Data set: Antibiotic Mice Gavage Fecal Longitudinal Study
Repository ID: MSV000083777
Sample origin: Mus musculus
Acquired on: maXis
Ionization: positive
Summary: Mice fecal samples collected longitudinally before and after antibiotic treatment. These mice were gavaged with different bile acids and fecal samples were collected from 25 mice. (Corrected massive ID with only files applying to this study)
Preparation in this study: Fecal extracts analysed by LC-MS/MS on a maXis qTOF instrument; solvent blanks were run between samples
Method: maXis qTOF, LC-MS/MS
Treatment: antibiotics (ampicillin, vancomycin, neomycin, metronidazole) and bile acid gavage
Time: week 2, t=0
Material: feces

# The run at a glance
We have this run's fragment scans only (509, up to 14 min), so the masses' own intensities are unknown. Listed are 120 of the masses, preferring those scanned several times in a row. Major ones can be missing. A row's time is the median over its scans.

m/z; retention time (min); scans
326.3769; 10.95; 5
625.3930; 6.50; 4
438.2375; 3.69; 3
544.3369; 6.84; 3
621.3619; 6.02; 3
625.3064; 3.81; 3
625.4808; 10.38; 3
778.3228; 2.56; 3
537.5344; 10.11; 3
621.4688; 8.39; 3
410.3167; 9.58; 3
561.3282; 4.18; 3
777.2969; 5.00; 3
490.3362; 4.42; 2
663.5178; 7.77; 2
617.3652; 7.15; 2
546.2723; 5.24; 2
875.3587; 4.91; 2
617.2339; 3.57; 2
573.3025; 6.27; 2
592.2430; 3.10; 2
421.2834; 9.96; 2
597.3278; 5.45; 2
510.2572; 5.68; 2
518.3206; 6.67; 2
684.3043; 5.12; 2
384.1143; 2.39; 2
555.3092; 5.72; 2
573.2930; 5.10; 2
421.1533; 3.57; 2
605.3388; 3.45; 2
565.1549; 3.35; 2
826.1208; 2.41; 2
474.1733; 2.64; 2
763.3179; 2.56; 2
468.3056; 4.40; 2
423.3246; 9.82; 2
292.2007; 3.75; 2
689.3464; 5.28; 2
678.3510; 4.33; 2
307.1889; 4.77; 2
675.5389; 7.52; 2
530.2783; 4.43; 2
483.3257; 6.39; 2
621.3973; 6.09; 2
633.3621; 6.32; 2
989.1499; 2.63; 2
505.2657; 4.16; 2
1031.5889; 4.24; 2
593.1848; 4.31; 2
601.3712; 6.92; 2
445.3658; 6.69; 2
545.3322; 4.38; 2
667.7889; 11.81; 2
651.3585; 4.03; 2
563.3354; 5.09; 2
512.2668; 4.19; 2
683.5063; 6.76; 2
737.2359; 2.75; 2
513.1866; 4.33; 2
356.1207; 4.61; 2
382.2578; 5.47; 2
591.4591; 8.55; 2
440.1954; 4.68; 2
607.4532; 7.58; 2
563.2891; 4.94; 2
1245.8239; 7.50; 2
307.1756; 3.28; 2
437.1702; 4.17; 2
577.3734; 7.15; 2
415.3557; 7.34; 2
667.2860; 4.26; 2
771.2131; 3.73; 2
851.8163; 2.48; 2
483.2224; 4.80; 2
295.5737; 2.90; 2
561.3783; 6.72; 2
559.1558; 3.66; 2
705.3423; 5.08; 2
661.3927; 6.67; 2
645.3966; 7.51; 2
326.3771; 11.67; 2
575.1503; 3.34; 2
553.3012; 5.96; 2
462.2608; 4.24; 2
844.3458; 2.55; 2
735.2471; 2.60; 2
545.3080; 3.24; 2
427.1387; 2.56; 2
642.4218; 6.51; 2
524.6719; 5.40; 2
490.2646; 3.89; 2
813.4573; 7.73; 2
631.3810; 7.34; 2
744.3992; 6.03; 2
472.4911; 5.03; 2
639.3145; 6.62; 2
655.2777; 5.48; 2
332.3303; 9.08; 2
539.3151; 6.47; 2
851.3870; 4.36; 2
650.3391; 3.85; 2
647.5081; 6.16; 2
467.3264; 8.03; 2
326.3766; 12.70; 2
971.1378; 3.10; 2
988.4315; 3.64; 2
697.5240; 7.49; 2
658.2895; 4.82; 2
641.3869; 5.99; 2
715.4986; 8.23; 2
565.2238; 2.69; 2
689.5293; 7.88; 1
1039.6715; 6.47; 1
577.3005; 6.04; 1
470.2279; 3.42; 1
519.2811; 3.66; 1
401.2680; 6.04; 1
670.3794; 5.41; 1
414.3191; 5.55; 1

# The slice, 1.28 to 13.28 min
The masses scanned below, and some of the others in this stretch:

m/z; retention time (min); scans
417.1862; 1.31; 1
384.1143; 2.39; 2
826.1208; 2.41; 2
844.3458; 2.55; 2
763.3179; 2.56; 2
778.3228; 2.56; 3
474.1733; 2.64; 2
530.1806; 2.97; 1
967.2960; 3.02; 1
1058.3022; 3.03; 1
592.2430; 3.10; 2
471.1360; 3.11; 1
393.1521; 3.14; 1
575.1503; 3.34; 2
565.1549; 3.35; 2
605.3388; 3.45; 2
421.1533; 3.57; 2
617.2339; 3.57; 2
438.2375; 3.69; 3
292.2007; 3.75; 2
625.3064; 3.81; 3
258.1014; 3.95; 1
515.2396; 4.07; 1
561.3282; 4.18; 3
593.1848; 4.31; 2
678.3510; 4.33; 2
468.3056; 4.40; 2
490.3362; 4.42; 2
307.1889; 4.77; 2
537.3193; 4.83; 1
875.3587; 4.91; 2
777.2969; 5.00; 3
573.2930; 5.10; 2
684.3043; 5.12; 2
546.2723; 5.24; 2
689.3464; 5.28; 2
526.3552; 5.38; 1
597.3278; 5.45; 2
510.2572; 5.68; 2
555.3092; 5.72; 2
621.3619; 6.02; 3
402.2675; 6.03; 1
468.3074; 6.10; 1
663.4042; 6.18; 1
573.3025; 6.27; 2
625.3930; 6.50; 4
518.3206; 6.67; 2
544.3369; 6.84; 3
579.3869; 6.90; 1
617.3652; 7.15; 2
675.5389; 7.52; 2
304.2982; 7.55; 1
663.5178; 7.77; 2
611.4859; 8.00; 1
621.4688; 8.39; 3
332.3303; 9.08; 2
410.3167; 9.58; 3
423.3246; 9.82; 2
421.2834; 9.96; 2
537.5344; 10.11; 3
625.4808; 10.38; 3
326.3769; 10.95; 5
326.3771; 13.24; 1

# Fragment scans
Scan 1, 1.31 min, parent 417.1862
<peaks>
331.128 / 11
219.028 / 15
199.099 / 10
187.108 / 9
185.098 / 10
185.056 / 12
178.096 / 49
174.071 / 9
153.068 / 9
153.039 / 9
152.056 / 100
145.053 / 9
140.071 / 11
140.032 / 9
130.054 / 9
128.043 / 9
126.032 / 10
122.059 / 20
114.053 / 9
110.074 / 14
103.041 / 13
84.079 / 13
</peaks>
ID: By mass alone: 140.071 C7H10NO2+. No confident formula. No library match.

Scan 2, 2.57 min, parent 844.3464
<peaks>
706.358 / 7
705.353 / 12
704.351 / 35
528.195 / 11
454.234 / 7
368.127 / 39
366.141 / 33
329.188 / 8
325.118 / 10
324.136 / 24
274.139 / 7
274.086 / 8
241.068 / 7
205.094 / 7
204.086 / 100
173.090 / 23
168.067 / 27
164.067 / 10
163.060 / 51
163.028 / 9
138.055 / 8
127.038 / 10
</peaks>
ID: By mass alone: 138.055 C7H8NO2+. No confident formula. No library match.

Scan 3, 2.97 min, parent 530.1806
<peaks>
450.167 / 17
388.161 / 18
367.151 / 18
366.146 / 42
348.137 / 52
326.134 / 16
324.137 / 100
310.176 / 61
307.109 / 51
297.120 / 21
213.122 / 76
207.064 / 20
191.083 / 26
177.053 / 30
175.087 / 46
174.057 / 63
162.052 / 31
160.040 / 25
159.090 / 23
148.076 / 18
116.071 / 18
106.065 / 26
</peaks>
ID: By mass alone: 116.071 C5H10NO2+, 106.065 C7H8N+. No confident formula. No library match.

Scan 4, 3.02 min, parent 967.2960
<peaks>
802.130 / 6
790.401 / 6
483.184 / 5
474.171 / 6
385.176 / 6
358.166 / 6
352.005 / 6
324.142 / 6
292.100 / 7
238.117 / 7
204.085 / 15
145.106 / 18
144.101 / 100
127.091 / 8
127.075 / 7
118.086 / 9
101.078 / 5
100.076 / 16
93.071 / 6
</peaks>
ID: By mass alone: 127.075 C7H11O2+, 118.086 C5H12NO2+, 100.076 C5H10NO+. No confident formula. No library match.

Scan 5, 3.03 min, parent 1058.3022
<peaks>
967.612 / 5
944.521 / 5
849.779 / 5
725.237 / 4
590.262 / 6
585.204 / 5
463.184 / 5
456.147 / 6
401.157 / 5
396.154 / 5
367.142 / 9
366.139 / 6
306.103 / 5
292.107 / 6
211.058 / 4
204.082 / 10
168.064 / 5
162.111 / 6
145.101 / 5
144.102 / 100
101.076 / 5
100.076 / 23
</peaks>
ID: By mass alone: 145.101 C11H13+, 144.102 C7H14NO2+, 100.076 C5H10NO+. No confident formula. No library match.

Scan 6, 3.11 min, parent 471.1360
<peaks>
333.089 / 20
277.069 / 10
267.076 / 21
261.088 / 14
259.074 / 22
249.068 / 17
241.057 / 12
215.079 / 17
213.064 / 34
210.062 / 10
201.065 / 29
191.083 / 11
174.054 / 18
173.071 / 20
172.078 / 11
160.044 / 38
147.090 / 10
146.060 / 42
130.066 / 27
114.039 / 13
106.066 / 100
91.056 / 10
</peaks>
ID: Ion formula probably C19H27N4O6S2+. This scan alone may not settle the call.
Peaks:
  261.088 C16H11N3O+•
  249.068 C12H13N2O2S+
  213.064 C4H13N4O4S+
  210.062 C7H16NO2S2+
  174.054 C10H8NO2+
  173.071 C10H9N2O+
  146.060 C9H8NO+
  106.066 C7H8N+

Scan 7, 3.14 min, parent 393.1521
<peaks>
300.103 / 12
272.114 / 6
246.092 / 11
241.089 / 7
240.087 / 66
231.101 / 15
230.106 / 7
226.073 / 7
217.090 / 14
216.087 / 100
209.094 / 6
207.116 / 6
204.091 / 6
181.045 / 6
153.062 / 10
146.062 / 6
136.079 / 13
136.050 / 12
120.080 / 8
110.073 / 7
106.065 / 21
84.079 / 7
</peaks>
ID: Ion formula probably C16H21N6O6+. This scan alone may not settle the call.
Peaks:
  181.045 C4H9N2O6+
  136.050 C6H6N3O+
  120.080 C8H10N+
  106.065 C7H8N+
Ranked candidates for C16H20N6O6 [M+H]+:
  COC(=O)NC(C(=O)OC)C(O)Cc1c(C)nc2n(C)c3nc[nH]c3c(=O)n12 (0.25)
  not listed (0.75)

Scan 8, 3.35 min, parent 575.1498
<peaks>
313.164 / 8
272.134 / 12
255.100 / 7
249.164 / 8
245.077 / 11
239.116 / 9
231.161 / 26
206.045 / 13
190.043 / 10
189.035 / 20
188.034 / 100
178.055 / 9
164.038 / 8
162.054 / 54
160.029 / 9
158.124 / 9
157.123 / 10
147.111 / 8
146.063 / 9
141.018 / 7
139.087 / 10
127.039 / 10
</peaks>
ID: By mass alone: 157.123 C9H17O2+, 139.087 C7H11N2O+, 127.039 C6H7O3+. No confident formula. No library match.

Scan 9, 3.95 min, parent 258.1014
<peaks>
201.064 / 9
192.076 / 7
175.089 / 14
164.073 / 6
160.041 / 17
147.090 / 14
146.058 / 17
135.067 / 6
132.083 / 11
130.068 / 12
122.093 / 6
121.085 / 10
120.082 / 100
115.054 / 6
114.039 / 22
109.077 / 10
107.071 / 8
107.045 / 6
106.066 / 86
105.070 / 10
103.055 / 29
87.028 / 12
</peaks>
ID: By mass alone: 115.054 C9H7+, 105.070 C8H9+, 103.055 C8H7+. No confident formula. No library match.

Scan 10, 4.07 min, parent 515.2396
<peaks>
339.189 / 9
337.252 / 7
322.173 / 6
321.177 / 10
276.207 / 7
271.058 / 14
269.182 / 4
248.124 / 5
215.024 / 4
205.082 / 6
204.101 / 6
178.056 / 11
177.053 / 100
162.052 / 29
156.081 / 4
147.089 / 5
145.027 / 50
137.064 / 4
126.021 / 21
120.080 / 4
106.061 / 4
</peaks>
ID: Ion formula probably C30H36NaO6+.
Peaks:
  337.252 C24H33O+ (C6H3NaO5 lost)
  271.058 C13H12NaO5+
  205.082 C10H14NaO3+
  177.053 C10H9O3+
  145.027 C9H5O2+

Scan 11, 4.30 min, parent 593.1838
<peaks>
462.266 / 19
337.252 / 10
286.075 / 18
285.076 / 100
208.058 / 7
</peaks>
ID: Ion formula probably C28H33O14+.
Peaks:
  285.076 C16H13O5+

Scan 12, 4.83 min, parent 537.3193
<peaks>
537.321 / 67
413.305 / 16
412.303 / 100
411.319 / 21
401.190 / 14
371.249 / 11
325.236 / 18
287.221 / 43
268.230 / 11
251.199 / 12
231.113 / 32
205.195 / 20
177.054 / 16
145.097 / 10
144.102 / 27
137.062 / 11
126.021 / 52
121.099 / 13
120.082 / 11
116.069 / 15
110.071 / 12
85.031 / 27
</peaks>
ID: C25H49N2O8S+; most likely C25H48N2O8S as [M+H]+. No structure assigned. Likely class: Fatty Acyls. This scan alone may not settle the call.
Peaks:
  537.321 C25H49N2O8S+ (precursor)
  411.319 C23H43N2O4+ (C2H6O4S lost)
  371.249 C23H35N2S+
  325.236 C19H33O4+
  287.221 C16H31O4+
  231.113 C13H15N2O2+
  205.195 C15H25+
  177.054 C10H9O3+
  145.097 C6H13N2O2+
  144.102 C7H14NO2+
  126.021 C2H8NO3S+
Ranked candidates for C25H48N2O8S [M+H]+:
  C[N+](C)(C)CC(CC(=O)[O-])OC(=O)CCCCCCCCCCCCCCC(=O)NCCS(=O)(=O)O (in silico) (0.15)
  not listed (0.85)

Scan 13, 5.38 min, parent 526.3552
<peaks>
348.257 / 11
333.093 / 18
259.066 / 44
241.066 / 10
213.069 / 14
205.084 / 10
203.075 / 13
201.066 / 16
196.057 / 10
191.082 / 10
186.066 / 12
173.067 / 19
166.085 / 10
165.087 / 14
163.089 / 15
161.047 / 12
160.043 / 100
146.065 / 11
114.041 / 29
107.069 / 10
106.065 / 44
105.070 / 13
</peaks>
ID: By mass alone: 106.065 C7H8N+, 105.070 C8H9+. No confident formula. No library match.

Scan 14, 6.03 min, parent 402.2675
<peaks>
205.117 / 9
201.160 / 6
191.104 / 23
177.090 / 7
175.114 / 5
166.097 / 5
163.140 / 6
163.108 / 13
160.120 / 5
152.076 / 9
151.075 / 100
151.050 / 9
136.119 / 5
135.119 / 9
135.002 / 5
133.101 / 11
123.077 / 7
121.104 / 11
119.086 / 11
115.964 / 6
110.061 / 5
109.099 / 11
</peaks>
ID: By mass alone: 166.097 C8H12N3O+, 133.101 C10H13+, 119.086 C9H11+. No confident formula. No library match.

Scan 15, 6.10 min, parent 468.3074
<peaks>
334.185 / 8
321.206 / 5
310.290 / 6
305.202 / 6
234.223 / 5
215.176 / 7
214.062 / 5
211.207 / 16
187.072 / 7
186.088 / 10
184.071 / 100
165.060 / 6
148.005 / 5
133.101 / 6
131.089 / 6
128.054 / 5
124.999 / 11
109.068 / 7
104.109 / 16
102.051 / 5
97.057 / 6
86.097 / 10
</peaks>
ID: Ion formula C22H47NO7P+; adduct and structure open.

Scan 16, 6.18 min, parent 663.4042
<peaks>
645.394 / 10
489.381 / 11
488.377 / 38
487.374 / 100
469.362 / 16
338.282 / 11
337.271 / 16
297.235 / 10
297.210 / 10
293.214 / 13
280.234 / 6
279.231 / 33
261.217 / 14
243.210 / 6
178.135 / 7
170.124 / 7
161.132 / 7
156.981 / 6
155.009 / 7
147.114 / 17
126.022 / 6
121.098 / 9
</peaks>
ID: Ion formula probably C35H60NaO10+. This scan alone may not settle the call.
Peaks:
  645.394 C35H58NaO9+ (H2O lost)
  487.374 C29H52NaO4+ (C6H8O6 lost)
  279.231 C18H31O2+
  243.210 C18H27+
  161.132 C12H17+

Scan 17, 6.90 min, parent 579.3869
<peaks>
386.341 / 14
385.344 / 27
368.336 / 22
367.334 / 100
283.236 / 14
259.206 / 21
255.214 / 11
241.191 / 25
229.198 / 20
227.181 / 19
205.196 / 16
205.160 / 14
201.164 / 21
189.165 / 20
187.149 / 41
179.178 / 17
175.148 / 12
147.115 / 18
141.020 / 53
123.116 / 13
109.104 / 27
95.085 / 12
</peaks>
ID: Ion formula C33H55O8+; adduct and structure open.

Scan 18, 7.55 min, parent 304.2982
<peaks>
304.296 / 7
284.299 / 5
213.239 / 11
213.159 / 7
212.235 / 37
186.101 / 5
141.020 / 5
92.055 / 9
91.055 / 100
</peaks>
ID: Likely Benzododecinium, CCCCCCCCCCCC[N+](C)(C)Cc1ccccc1 or a close isomer (C21H38N, [M]+). Likely class: Benzene and substituted derivatives. This scan alone may not settle the call.
Peaks:
  304.296 C21H38N+ (precursor)
  91.055 C7H7+

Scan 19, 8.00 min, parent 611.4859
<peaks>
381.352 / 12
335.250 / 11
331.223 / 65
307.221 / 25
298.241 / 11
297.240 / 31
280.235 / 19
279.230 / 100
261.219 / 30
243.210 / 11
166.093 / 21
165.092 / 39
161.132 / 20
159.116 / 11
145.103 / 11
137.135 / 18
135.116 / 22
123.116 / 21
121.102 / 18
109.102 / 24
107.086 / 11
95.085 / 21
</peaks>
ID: Ion formula probably C36H67O7+. This ion alone may not settle the call.

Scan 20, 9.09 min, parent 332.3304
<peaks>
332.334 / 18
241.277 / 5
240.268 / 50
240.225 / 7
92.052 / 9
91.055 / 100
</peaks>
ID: Ion formula C23H42N+; adduct and structure open. This scan alone may not settle the call.

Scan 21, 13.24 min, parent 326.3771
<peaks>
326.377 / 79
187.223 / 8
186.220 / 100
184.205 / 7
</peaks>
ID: Ion formula C22H48N+; adduct and structure open. This scan alone may not settle the call.

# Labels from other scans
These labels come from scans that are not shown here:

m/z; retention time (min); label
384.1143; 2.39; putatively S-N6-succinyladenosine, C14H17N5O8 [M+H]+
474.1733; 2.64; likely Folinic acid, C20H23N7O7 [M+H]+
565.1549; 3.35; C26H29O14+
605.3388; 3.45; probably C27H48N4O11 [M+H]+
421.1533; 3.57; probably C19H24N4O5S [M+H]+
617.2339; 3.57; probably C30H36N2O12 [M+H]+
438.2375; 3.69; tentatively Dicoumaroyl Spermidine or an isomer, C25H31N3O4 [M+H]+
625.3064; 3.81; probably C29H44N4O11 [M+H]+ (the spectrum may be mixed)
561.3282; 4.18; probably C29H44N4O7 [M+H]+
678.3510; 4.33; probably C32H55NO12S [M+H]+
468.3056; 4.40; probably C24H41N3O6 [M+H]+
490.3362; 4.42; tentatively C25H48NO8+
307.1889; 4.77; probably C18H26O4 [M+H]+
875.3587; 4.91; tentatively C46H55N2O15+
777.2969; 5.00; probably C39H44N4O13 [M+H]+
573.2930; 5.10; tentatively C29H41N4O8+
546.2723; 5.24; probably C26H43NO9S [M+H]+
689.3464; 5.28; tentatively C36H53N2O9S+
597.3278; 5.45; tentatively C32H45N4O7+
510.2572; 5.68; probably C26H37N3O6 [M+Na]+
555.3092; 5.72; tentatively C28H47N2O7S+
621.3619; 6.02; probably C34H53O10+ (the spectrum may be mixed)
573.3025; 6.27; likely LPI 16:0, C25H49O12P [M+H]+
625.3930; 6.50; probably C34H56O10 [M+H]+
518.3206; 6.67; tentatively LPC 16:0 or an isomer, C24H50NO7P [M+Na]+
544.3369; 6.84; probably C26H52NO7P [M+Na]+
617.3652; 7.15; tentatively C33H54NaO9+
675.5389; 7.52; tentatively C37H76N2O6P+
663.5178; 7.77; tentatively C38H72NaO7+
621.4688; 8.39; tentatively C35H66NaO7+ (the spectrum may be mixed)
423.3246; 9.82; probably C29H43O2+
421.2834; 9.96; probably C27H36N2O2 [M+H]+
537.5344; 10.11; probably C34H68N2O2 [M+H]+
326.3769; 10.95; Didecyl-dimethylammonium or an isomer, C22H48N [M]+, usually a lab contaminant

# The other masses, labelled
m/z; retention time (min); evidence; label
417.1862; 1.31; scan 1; unassigned
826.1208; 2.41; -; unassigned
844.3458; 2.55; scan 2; unassigned
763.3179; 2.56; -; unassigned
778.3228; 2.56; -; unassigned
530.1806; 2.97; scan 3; unassigned
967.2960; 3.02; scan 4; unassigned
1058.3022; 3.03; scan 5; unassigned
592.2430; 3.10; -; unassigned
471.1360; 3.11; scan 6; tentatively C19H27N4O6S2+
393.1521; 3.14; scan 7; tentatively C16H21N6O6+
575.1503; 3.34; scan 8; unassigned
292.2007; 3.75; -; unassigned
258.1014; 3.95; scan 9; unassigned
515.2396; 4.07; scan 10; tentatively C30H36NaO6+
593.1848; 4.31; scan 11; tentatively C28H33O14+
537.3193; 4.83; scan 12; probably C25H48N2O8S [M+H]+
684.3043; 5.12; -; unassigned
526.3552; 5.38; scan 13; unassigned
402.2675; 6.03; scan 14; unassigned
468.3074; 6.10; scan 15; probably C22H47NO7P+
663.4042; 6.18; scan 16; tentatively C35H60NaO10+
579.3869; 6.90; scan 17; probably C33H55O8+
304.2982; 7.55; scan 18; likely Benzododecinium or an isomer, C21H38N [M]+, usually a lab contaminant
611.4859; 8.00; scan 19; tentatively C36H67O7+
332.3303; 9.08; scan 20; probably C23H42N+
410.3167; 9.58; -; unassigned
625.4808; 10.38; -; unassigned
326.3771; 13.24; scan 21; probably C22H48N+